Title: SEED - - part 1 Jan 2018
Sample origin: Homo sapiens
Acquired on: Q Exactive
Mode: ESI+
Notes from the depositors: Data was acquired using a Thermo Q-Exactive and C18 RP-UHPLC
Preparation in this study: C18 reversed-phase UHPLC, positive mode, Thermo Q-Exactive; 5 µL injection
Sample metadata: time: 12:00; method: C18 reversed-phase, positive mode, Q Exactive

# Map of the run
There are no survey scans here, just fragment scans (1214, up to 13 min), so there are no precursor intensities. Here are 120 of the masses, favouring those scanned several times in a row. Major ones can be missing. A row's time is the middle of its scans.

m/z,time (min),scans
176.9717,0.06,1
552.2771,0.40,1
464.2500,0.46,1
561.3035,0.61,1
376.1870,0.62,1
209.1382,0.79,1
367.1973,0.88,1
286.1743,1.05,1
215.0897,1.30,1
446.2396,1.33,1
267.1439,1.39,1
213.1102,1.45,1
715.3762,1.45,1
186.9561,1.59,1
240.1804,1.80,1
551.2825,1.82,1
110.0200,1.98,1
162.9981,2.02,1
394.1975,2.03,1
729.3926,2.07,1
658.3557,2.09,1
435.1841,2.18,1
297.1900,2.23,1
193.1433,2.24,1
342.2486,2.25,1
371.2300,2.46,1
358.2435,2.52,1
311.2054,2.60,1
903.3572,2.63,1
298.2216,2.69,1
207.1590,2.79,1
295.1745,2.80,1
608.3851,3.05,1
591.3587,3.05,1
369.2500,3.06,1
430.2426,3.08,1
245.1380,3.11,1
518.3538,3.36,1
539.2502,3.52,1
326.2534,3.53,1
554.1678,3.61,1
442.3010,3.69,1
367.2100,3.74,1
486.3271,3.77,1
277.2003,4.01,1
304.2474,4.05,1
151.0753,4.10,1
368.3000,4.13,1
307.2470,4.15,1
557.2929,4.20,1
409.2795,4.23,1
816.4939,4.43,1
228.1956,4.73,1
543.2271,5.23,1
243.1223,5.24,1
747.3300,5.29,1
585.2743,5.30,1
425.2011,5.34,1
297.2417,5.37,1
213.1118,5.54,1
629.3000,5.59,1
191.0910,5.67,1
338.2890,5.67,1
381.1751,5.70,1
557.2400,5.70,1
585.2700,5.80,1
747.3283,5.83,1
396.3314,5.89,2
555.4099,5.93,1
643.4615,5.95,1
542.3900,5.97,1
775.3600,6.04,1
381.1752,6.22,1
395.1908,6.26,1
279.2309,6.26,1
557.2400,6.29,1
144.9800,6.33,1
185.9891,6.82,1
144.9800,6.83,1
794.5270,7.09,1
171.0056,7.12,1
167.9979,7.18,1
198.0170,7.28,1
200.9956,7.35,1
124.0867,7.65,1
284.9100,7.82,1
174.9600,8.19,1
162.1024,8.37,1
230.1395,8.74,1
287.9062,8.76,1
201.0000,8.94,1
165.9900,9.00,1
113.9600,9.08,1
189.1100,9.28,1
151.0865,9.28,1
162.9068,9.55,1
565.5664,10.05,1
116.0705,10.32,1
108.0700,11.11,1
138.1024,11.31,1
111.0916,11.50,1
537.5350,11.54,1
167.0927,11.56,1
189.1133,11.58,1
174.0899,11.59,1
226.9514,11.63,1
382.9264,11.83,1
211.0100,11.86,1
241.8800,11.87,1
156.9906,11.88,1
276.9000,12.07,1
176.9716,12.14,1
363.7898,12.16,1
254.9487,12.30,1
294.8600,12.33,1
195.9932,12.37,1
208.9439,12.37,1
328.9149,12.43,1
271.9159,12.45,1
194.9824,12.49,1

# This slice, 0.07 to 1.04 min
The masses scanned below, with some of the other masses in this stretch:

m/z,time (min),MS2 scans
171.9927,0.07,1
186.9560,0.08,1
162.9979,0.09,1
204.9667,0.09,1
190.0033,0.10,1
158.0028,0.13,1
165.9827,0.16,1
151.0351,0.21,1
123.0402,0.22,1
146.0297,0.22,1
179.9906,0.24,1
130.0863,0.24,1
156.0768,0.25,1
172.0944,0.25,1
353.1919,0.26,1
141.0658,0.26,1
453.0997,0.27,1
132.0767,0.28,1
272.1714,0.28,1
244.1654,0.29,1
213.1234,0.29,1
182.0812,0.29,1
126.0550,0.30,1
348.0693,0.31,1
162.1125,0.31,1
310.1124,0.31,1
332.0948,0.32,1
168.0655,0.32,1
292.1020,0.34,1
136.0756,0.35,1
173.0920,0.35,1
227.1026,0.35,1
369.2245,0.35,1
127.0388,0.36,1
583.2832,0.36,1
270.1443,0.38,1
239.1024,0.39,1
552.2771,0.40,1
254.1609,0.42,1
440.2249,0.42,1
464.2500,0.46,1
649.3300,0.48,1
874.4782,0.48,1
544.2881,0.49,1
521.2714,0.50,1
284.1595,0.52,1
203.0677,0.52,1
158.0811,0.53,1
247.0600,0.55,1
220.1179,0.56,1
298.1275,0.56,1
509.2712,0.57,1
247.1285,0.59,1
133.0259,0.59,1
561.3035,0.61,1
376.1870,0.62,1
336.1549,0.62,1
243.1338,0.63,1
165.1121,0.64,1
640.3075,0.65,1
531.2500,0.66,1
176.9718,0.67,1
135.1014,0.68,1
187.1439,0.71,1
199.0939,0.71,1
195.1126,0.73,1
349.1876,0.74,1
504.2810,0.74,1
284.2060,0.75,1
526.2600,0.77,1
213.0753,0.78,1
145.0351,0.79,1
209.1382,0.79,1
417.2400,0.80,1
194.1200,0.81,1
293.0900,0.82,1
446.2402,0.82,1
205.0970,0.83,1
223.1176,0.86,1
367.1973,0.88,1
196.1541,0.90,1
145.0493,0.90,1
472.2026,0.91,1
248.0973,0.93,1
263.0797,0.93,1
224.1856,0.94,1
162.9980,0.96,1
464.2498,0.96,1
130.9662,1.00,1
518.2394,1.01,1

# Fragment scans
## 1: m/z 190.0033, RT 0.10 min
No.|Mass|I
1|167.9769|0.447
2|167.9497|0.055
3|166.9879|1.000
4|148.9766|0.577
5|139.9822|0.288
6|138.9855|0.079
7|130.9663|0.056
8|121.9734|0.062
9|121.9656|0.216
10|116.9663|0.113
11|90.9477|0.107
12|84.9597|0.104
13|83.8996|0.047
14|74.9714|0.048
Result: Likely inorganic or metal-containing ion.

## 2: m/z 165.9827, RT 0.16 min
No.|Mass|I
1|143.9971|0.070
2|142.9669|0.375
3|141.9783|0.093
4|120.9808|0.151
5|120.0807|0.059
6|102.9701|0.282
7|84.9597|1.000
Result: Likely inorganic or metal-containing ion.

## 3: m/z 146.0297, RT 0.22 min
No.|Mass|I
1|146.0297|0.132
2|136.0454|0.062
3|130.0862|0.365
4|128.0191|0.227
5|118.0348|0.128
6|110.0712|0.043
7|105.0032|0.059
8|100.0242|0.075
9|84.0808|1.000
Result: Likely magnesium adduct ion: MgC3H8NO4+.

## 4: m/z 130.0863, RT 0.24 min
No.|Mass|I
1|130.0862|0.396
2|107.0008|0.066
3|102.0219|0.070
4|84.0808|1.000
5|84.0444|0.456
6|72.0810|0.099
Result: [M+H]+ of C6H11NO2; best candidate, uncertain: Pipecolic acid, O=C(O)C1CCCCN1.
Peak assignments: 130.0862 = C6H12NO2+ precursor; 84.0808 = C5H10N+ loss of CH2O2; 84.0444 = C4H6NO+ loss of C2H6O; 72.0810 = C4H10N+ loss of C2H2O2
Candidates for C6H11NO2 [M+H]+, with the chance of each: Pipecolic acid, O=C(O)C1CCCCN1 (0.68); none of these (0.32)

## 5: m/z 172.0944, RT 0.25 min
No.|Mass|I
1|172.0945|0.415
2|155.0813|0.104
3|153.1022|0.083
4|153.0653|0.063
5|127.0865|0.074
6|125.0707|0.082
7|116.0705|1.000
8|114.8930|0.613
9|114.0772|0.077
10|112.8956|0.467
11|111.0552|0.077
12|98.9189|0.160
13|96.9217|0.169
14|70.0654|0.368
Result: By mass alone: 127.0865 C6H11N2O+, 125.0707 C6H9N2O+, 116.0705 C5H10NO2+, 111.0552 C5H7N2O+.

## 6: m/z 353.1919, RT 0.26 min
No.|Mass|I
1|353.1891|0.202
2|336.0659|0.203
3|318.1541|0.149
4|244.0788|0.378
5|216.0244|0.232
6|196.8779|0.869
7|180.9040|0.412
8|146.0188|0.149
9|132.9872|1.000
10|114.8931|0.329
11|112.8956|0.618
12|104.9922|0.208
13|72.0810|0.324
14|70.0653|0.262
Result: Mass differences fit H2O + NH3 to 318.1541. By mass alone: 72.0810 C4H10N+, 70.0653 C4H8N+. Possible markers: 70.0653 (proline immonium).

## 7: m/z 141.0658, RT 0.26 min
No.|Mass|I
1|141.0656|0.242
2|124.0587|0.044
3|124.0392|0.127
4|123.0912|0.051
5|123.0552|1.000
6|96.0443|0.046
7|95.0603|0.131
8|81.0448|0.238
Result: [M+H]+ of C6H8N2O2; best candidate, uncertain: imidazole propionate, O=C(O)CCc1c[nH]cn1.
Peak assignments: 141.0656 = C6H9N2O2+ precursor; 124.0392 = C6H6NO2+ loss of NH3; 123.0552 = C6H7N2O+ loss of H2O; 96.0443 = C5H6NO+ loss of CH3NO; 95.0603 = C5H7N2+ loss of CH2O2; 81.0448 = C4H5N2+ loss of C2H4O2
Candidates for C6H8N2O2 [M+H]+, with the chance of each: imidazole propionate, O=C(O)CCc1c[nH]cn1 (0.52); 2-(1,2-dihydropyrazin-2-yl)acetic acid, O=C(O)CC1C=NC=CN1 (0.05); none of these (0.43)

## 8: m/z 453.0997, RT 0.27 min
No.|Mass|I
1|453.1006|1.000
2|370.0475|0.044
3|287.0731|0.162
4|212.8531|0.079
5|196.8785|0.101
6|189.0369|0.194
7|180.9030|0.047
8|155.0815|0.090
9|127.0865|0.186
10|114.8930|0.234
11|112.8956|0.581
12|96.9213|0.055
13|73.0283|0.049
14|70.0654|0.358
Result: By mass alone: 155.0815 C7H11N2O2+, 127.0865 C6H11N2O+, 73.0283 C3H5O2+, 70.0654 C4H8N+. Possible markers: 70.0654 (proline immonium).

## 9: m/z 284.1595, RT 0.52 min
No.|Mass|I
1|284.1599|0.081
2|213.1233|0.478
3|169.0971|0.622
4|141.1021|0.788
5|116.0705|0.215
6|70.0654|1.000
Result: [M+H]+ of C13H21N3O4; probably Ala-Pro-Pro, CC(N)C(=O)N1CCCC1C(=O)N1CCCC1C(=O)O or a near isomer.
Peak assignments: 284.1599 = C13H22N3O4+ precursor; 213.1233 = C10H17N2O3+ loss of C3H5NO; 169.0971 = C8H13N2O2+; 141.1021 = C7H13N2O+; 116.0705 = C5H10NO2+; 70.0654 = C4H8N+

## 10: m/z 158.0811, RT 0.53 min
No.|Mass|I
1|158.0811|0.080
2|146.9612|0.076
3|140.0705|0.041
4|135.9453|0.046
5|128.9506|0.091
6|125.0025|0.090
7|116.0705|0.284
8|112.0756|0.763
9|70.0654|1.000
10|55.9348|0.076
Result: Likely N-acetylproline, CC(=O)N1CCCC1C(=O)O (C7H11NO3, [M+H]+).
Peak assignments: 158.0811 = C7H12NO3+ precursor; 140.0705 = C7H10NO2+ loss of H2O; 116.0705 = C5H10NO2+ loss of C2H2O; 112.0756 = C6H10NO+ loss of CH2O2; 70.0654 = C4H8N+ pyrrolinium (proline/pyrrolidine immonium)
Candidates for C7H11NO3 [M+H]+, with the chance of each: N-acetylproline, CC(=O)N1CCCC1C(=O)O (0.71); none of these (0.29)

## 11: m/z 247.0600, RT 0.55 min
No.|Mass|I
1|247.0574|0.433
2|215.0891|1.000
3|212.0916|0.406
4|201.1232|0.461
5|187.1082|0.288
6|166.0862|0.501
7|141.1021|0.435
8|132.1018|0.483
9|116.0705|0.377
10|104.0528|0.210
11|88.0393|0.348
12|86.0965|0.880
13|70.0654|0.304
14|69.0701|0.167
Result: By mass alone: 116.0705 C5H10NO2+, 88.0393 C3H6NO2+, 86.0965 C5H12N+, 70.0654 C4H8N+. Possible markers: 86.0965 (leucine or isoleucine immonium), 70.0654 (proline immonium).

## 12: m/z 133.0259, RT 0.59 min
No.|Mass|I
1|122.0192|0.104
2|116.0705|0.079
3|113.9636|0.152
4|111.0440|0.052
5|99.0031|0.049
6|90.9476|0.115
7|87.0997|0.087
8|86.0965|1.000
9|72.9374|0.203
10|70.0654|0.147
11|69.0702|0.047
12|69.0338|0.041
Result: No confident match or formula.

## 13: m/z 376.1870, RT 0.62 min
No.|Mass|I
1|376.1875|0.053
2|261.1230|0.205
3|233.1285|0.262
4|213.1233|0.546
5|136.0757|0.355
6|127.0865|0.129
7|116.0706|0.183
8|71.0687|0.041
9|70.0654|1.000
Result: [M+H]+ of C19H25N3O5; probably Tyr-Pro-Pro, NC(Cc1ccc(O)cc1)C(=O)N1CCCC1C(=O)N1CCCC1C(=O)O or a near isomer.
Peak assignments: 376.1875 = C19H26N3O5+ precursor; 261.1230 = C14H17N2O3+; 233.1285 = C13H17N2O2+; 213.1233 = C10H17N2O3+; 136.0757 = C8H10NO+; 127.0865 = C6H11N2O+; 116.0706 = C5H10NO2+; 70.0654 = C4H8N+

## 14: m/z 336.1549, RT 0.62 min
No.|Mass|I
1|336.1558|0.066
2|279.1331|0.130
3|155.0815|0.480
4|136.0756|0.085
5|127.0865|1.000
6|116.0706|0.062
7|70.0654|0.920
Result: [M+H]+ of C16H21N3O5; probably Gly-Pro-Tyr, NCC(=O)N1CCCC1C(=O)NC(Cc1ccc(O)cc1)C(=O)O or a near isomer.
Peak assignments: 336.1558 = C16H22N3O5+ precursor; 279.1331 = C14H19N2O4+ loss of C2H3NO; 155.0815 = C7H11N2O2+; 136.0756 = C8H10NO+; 127.0865 = C6H11N2O+; 116.0706 = C5H10NO2+; 70.0654 = C4H8N+

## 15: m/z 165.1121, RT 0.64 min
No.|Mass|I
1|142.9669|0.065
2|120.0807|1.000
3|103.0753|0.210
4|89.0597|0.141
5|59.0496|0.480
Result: By mass alone: 120.0807 C8H10N+, 103.0753 C5H11O2+, 89.0597 C4H9O2+, 59.0496 C3H7O+. Possible markers: 120.0807 (phenylalanine immonium).

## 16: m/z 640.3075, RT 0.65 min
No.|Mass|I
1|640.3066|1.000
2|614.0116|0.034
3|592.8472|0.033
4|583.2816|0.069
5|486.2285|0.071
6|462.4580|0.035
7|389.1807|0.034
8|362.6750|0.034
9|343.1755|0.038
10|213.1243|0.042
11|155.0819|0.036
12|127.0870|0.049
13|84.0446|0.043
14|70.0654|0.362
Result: Likely formula C29H43N7O8 ([M+Na]+, ion C29H43N7NaO8+). Another ion of the same compound would help confirm this.
Peak assignments: 640.3066 = C29H43N7NaO8+ precursor; 155.0819 = C7H11N2O2+; 127.0870 = C6H11N2O+; 84.0446 = C4H6NO+; 70.0654 = C4H8N+

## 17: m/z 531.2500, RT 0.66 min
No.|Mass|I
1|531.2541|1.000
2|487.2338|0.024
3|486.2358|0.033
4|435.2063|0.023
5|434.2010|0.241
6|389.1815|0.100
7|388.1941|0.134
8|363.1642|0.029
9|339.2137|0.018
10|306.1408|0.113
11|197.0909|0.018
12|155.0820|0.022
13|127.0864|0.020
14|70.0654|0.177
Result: By mass alone: 127.0864 C6H11N2O+, 70.0654 C4H8N+. Possible markers: 70.0654 (proline immonium).

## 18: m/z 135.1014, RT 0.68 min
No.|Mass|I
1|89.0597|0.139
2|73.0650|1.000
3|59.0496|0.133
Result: Likely 2-(2-Ethoxyethoxy)ethanol, CCOCCOCCO (C6H14O3, [M+H]+).
Peak assignments: 89.0597 = C4H9O2+ loss of C2H6O; 73.0650 = C4H9O+ from *CCOCC; 59.0496 = C3H7O+ loss of C3H8O2
Candidates for C6H14O3 [M+H]+, with the chance of each: 2-(2-Ethoxyethoxy)ethanol, CCOCCOCCO (0.80); none of these (0.20)

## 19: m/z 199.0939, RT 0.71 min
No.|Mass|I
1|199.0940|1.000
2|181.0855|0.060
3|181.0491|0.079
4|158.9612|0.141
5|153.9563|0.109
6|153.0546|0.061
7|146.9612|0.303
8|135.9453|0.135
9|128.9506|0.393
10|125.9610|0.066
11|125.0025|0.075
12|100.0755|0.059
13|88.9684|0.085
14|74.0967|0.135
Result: By mass alone: 153.0546 C8H9O3+.

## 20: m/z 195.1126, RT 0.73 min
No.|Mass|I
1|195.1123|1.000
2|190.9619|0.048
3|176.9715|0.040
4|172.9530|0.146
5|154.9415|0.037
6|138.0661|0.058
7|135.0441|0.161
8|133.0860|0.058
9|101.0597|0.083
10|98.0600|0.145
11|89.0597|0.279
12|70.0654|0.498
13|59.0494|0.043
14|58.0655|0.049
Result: Likely formula C10H14N2O2 ([M+H]+, ion C10H15N2O2+).
Peak assignments: 195.1123 = C10H15N2O2+ precursor; 135.0441 = C8H7O2+ loss of C2H8N2; 101.0597 = C5H9O2+ loss of C5H6N2; 98.0600 = C5H8NO+ loss of C5H7NO; 70.0654 = C4H8N+; 59.0494 = C3H7O+; 58.0655 = C3H8N+
Candidates for C10H14N2O2 [M+H]+, with the chance of each: O=C1C2CCCN2C(=O)C2CCCN12 (0.48); C=CCC1NC(=O)C2CCCN2C1=O (0.03); none of these (0.49)

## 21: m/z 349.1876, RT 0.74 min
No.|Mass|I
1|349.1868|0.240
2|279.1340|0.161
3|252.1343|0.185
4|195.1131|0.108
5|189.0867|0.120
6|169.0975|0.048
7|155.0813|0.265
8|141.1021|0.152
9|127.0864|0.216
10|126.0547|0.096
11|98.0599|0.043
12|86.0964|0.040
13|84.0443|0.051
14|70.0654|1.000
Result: Likely formula C17H24N4O4 ([M+H]+, ion C17H25N4O4+). A better scan would help confirm this.
Peak assignments: 349.1868 = C17H25N4O4+ precursor; 279.1340 = C14H19N2O4+ loss of C3H6N2; 252.1343 = C12H18N3O3+ loss of C5H7NO; 195.1131 = C10H15N2O2+; 189.0867 = C7H13N2O4+; 169.0975 = C8H13N2O2+; 155.0813 = C7H11N2O2+; 141.1021 = C7H13N2O+; 127.0864 = C6H11N2O+; 126.0547 = C6H8NO2+; 98.0599 = C5H8NO+; 86.0964 = C5H12N+; 84.0443 = C4H6NO+; 70.0654 = C4H8N+
Candidates, with the chance of each: O=C1NCC(=O)N2CCCC2C(=O)N2CCCC2C(=O)N2CCCC12 as [M+H]+ (in silico) (0.11); O=C(O)C1CCCN1C(=O)CNC(=O)C1CCCN1C(=O)C1CCCN1 as [M+H-H2O]+ (in silico) (0.03); none of these (0.86)

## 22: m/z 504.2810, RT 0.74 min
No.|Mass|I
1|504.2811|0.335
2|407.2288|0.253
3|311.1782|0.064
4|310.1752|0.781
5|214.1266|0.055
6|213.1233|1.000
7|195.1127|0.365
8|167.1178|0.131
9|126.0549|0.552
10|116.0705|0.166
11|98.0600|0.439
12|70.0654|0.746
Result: Tentatively O=C(O)C1CCCN1C(=O)C1CCCN1C(=O)C1CCCN1C(=O)C1CCCN1C(=O)C1CCCN1 or a related isomer (C25H37N5O6, [M+H]+).
Peak assignments: 504.2811 = C25H38N5O6+ precursor; 407.2288 = C20H31N4O5+ loss of C5H7NO; 310.1752 = C15H24N3O4+; 213.1233 = C10H17N2O3+; 195.1127 = C10H15N2O2+; 167.1178 = C9H15N2O+; 126.0549 = C6H8NO2+; 116.0705 = C5H10NO2+; 98.0600 = C5H8NO+; 70.0654 = C4H8N+

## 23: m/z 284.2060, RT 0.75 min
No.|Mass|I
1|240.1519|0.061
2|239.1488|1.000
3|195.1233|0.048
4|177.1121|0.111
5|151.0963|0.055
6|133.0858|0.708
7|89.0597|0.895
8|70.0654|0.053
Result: [M+NH4]+ of C12H26O6; best candidate, uncertain: 3,6,9,12,15-Pentaoxaheptadecan-1-ol, CCOCCOCCOCCOCCOCCO.
Peak assignments: 239.1488 = C10H23O6+ loss of C2H7N; 195.1233 = C8H19O5+ loss of C4H11NO; 151.0963 = C6H15O4+; 133.0858 = C6H13O3+; 89.0597 = C4H9O2+
Candidates for C12H26O6 [M+NH4]+, with the chance of each: 3,6,9,12,15-Pentaoxaheptadecan-1-ol, CCOCCOCCOCCOCCOCCO (0.55); none of these (0.45)

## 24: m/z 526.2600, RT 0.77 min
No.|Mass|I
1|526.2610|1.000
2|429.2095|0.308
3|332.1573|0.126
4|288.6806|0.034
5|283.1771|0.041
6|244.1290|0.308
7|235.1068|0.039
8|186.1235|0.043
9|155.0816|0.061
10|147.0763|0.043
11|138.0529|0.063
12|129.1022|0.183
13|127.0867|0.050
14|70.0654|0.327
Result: Tentatively O=C(O)C1CCCN1C(=O)C1CCCN1C(=O)C1CCCN1C(=O)C1CCCN1C(=O)C1CCCN1 or a related isomer (C25H37N5O6, [M+Na]+). Another ion of the same compound would help confirm this.
Peak assignments: 526.2610 = C25H37N5NaO6+ precursor; 429.2095 = C20H30N4NaO5+ loss of C5H7NO; 244.1290 = C10H18N3O4+; 235.1068 = C12H15N2O3+; 186.1235 = C8H16N3O2+; 155.0816 = C7H11N2O2+; 147.0763 = C5H11N2O3+; 138.0529 = C5H9NNaO2+; 129.1022 = C6H13N2O+; 127.0867 = C6H11N2O+; 70.0654 = C4H8N+

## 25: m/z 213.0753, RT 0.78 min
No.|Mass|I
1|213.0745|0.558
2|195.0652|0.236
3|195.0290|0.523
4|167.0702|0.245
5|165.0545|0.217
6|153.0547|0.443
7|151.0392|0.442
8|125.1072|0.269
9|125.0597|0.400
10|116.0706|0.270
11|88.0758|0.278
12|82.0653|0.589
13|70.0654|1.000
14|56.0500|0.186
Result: Mass differences fit H2O to 195.0652, CH2O2 to 167.0702, C2H4O2 to 153.0547. By mass alone: 153.0547 C8H9O3+, 125.0597 C7H9O2+, 82.0653 C5H8N+, 70.0654 C4H8N+, 56.0500 C3H6N+. Possible markers: 70.0654 (proline immonium).

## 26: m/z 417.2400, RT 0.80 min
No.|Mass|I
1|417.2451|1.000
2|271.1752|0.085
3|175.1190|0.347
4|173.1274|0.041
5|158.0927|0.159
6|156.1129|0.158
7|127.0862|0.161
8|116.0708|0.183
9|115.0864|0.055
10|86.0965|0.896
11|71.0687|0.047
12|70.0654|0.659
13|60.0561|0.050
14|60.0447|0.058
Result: By mass alone: 156.1129 C7H14N3O+, 116.0708 C5H10NO2+, 115.0864 C5H11N2O+, 86.0965 C5H12N+, 70.0654 C4H8N+, 60.0447 C2H6NO+. Possible markers: 86.0965 (leucine or isoleucine immonium), 70.0654 (proline immonium).

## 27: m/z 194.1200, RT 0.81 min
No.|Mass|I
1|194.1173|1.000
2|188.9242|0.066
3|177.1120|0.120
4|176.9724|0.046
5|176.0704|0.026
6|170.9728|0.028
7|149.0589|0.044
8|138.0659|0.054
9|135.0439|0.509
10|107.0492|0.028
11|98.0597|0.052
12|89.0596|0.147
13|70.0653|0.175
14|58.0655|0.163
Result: By mass alone: 89.0596 C4H9O2+, 58.0655 C3H8N+. Possible markers: 89.0596 (polyethylene glycol unit).

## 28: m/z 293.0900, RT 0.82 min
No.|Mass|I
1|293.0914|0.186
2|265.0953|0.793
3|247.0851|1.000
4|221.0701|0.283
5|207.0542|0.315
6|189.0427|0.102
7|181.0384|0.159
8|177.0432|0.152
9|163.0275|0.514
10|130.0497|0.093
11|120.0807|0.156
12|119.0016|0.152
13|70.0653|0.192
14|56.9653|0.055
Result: Mass differences fit CO to 265.0953, CH2O2 to 247.0851. By mass alone: 130.0497 C5H8NO3+, 120.0807 C8H10N+, 70.0653 C4H8N+. Possible markers: 120.0807 (phenylalanine immonium), 70.0653 (proline immonium).

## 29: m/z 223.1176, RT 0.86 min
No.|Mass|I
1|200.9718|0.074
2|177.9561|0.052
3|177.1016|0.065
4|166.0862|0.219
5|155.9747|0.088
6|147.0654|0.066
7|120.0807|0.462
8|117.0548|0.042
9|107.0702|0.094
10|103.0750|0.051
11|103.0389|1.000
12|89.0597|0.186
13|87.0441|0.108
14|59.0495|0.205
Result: By mass alone: 120.0807 C8H10N+, 107.0702 C4H11O3+, 103.0389 C4H7O3+, 89.0597 C4H9O2+, 87.0441 C4H7O2+, 59.0495 C3H7O+. Possible markers: 120.0807 (phenylalanine immonium), 89.0597 (polyethylene glycol unit).

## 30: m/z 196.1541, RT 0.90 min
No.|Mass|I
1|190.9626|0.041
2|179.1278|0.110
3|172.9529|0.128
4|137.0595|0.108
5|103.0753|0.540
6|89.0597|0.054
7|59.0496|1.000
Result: [M+NH4]+ of C8H18O4; probably 2-(2-(2-ethoxyethoxy)ethoxy)ethanol, COCCOCCOCCOC or a near isomer.
Peak assignments: 179.1278 = C8H19O4+ loss of NH3; 103.0753 = C5H11O2+; 89.0597 = C4H9O2+; 59.0496 = C3H7O+
Candidates for C8H18O4 [M+NH4]+, with the chance of each: 2-(2-(2-ethoxyethoxy)ethoxy)ethanol, COCCOCCOCCOC (0.49); 1-[2-(2-methoxyethoxy)ethoxy]propan-2-ol, COCCOCCOCC(C)O (0.04); none of these (0.47)

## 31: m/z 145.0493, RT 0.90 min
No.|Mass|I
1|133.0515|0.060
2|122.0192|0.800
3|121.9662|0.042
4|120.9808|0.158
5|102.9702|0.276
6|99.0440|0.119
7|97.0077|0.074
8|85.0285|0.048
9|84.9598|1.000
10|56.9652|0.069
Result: Tentative composition C6H9O4+. Some main peaks are unassigned, so the spectrum may be mixed.

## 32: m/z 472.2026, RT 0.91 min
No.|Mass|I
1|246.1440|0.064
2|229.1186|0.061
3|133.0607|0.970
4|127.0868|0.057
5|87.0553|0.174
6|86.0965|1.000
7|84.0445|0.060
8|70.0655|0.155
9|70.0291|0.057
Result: Tentative composition C19H30N5O9+.
Peak assignments: 246.1440 = C10H20N3O4+; 229.1186 = C10H17N2O4+; 133.0607 = C4H9N2O3+; 127.0868 = C6H11N2O+; 87.0553 = C3H7N2O+; 86.0965 = C5H12N+; 84.0445 = C4H6NO+; 70.0655 = C4H8N+; 70.0291 = C3H4NO+
Candidates for C19H29N5O9 [M+H]+, with the chance of each: CC(C)CC(NC(=O)C(CC(=O)O)NC(=O)C1CCC(=O)N1)C(=O)NC(CC(N)=O)C(=O)O (in silico) (0.15); none of these (0.85)

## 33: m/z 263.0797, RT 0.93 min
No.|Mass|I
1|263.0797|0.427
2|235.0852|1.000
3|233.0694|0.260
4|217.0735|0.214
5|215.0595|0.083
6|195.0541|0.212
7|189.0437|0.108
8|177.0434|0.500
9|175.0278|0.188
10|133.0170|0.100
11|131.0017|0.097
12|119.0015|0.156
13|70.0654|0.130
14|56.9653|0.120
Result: Likely metal adduct ion.

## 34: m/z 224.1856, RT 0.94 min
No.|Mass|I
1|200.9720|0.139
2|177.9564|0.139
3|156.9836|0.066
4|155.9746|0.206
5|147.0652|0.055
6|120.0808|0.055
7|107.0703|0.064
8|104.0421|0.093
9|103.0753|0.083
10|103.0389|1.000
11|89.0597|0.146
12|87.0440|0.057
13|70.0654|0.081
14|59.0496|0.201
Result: [M+NH4]+ of C10H22O4; best candidate, uncertain: Triethylene glycol monobutyl ether, CCCCOCCOCCOCCO. This spectrum alone may not be enough to confirm it.
Peak assignments: 107.0703 = C4H11O3+; 103.0753 = C5H11O2+; 103.0389 = C4H7O3+; 89.0597 = C4H9O2+; 87.0440 = C4H7O2+; 59.0496 = C3H7O+
Candidates for C10H22O4 [M+NH4]+, with the chance of each: Triethylene glycol monobutyl ether, CCCCOCCOCCOCCO (0.65); none of these (0.35)

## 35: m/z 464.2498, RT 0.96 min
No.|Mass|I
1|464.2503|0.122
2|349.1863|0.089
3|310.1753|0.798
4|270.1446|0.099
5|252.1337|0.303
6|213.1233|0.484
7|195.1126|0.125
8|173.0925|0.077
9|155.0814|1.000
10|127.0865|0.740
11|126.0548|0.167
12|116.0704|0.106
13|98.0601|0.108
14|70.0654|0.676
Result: [M+H]+ of C22H33N5O6; probably NCC(=O)N1CCCC1C(=O)N1CCCC1C(=O)N1CCCC1C(=O)N1CCCC1C(=O)O or a near isomer. Likely class: Polypeptides.
Peak assignments: 464.2503 = C22H34N5O6+ precursor; 349.1863 = C17H25N4O4+; 310.1753 = C15H24N3O4+; 270.1446 = C12H20N3O4+; 252.1337 = C12H18N3O3+; 213.1233 = C10H17N2O3+; 195.1126 = C10H15N2O2+; 173.0925 = C7H13N2O3+; 155.0814 = C7H11N2O2+; 127.0865 = C6H11N2O+; 126.0548 = C6H8NO2+; 116.0704 = C5H10NO2+; 98.0601 = C5H8NO+; 70.0654 = C4H8N+

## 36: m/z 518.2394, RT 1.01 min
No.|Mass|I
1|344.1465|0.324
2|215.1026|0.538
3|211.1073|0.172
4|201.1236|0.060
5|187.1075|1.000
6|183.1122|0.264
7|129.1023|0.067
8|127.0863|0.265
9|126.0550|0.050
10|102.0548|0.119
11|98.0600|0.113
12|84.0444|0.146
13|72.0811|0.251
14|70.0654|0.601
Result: By mass alone: 129.1023 C6H13N2O+, 102.0548 C4H8NO2+, 98.0600 C5H8NO+, 84.0444 C4H6NO+, 72.0811 C4H10N+, 70.0654 C4H8N+. Possible markers: 70.0654 (proline immonium).

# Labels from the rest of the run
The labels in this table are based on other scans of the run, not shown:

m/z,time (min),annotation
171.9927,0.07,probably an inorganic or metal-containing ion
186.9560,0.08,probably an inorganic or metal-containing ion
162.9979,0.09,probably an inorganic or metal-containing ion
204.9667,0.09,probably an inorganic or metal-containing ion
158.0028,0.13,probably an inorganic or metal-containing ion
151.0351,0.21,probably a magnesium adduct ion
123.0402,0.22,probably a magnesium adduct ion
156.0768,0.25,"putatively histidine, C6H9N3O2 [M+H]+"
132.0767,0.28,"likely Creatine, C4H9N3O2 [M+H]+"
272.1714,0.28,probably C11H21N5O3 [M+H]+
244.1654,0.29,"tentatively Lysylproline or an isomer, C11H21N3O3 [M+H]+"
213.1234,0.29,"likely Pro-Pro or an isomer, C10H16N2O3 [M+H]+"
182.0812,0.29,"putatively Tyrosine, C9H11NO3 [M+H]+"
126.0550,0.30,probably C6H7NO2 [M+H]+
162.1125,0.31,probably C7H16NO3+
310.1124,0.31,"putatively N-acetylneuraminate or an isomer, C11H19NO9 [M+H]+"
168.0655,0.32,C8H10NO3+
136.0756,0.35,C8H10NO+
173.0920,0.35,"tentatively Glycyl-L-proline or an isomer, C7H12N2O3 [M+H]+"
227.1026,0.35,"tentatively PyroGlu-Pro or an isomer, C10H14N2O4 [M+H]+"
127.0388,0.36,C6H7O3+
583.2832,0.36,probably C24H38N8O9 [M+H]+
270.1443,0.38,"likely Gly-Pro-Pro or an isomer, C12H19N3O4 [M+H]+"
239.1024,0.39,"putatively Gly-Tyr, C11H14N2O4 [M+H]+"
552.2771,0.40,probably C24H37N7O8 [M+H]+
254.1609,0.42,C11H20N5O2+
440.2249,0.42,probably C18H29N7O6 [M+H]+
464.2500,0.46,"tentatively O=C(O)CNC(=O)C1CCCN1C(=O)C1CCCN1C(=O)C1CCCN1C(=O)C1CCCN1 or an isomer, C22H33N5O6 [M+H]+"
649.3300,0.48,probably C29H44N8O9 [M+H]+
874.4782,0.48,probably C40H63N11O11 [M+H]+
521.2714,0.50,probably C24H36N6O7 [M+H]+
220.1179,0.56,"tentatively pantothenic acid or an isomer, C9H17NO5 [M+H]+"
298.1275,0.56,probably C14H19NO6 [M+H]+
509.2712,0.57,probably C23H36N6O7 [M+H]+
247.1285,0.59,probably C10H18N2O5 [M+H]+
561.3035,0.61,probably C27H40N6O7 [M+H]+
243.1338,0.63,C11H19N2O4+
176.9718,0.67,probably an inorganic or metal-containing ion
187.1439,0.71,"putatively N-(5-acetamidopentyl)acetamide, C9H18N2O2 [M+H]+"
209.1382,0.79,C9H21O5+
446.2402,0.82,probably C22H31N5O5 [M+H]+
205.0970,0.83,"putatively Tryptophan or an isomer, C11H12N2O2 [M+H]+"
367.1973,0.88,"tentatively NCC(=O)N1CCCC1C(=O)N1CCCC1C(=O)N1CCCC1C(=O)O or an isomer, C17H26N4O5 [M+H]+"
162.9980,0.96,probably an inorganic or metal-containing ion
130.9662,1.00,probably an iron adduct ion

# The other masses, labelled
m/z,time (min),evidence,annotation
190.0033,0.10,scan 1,probably an inorganic or metal-containing ion
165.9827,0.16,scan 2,probably an inorganic or metal-containing ion
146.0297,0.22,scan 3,probably a magnesium adduct ion
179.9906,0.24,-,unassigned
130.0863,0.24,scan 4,"tentatively Pipecolic acid, C6H11NO2 [M+H]+"
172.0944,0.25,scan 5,unassigned
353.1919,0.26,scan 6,unassigned
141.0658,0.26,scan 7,"tentatively imidazole propionate, C6H8N2O2 [M+H]+"
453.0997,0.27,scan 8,unassigned
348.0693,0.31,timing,probably [M+K]+ of the molecule that gives 310.1124 (putatively N-acetylneuraminate or an isomer)
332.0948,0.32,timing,probably [M+Na]+ of the molecule that gives 310.1124 (putatively N-acetylneuraminate or an isomer)
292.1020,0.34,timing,probably [M+H-H2O]+ of the molecule that gives 310.1124 (putatively N-acetylneuraminate or an isomer)
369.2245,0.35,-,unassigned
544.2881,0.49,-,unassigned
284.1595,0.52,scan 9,"likely Ala-Pro-Pro or an isomer, C13H21N3O4 [M+H]+"
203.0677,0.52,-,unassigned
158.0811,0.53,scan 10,"likely N-acetylproline, C7H11NO3 [M+H]+"
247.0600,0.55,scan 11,unassigned
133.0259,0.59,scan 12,unassigned
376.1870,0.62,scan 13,"likely Tyr-Pro-Pro or an isomer, C19H25N3O5 [M+H]+"
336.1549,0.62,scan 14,"likely Gly-Pro-Tyr or an isomer, C16H21N3O5 [M+H]+"
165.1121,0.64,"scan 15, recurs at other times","unassigned (perhaps background, or a peak's tail)"
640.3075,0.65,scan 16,probably C29H43N7O8 [M+Na]+
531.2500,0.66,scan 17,unassigned
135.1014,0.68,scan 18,"likely 2-(2-Ethoxyethoxy)ethanol, C6H14O3 [M+H]+, usually a lab contaminant"
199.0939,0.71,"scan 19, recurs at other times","unassigned (perhaps background, or a peak's tail)"
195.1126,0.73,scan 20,probably C10H14N2O2 [M+H]+
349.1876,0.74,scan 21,probably C17H24N4O4 [M+H]+
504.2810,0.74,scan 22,"tentatively O=C(O)C1CCCN1C(=O)C1CCCN1C(=O)C1CCCN1C(=O)C1CCCN1C(=O)C1CCCN1 or an isomer, C25H37N5O6 [M+H]+"
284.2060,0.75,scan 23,"tentatively 3,6,9,12,15-Pentaoxaheptadecan-1-ol, C12H26O6 [M+NH4]+, usually a lab contaminant"
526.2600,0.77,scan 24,"tentatively O=C(O)C1CCCN1C(=O)C1CCCN1C(=O)C1CCCN1C(=O)C1CCCN1C(=O)C1CCCN1 or an isomer, C25H37N5O6 [M+Na]+"
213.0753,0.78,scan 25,unassigned
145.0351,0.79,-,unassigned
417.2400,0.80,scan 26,unassigned
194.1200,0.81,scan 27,unassigned
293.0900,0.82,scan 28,unassigned
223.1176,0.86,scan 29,unassigned
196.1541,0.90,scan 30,"likely 2-(2-(2-ethoxyethoxy)ethoxy)ethanol or an isomer, C8H18O4 [M+NH4]+, usually a lab contaminant"
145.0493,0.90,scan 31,tentatively C6H9O4+ (the spectrum may be mixed)
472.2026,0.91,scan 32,tentatively C19H30N5O9+
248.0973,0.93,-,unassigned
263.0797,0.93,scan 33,probably a metal adduct ion
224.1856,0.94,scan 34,"tentatively Triethylene glycol monobutyl ether, C10H22O4 [M+NH4]+, usually a lab contaminant"
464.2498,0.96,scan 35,"likely NCC(=O)N1CCCC1C(=O)N1CCCC1C(=O)N1CCCC1C(=O)N1CCCC1C(=O)O or an isomer, C22H33N5O6 [M+H]+"
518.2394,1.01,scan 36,unassigned

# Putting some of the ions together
- At 0.31 min, 4 masses probably come from one molecule, putatively N-acetylneuraminate or an isomer (C11H19NO9): 310.1124 [M+H]+, 332.0948 [M+Na]+, 348.0693 [M+K]+ and 292.1020 [M+H-H2O]+.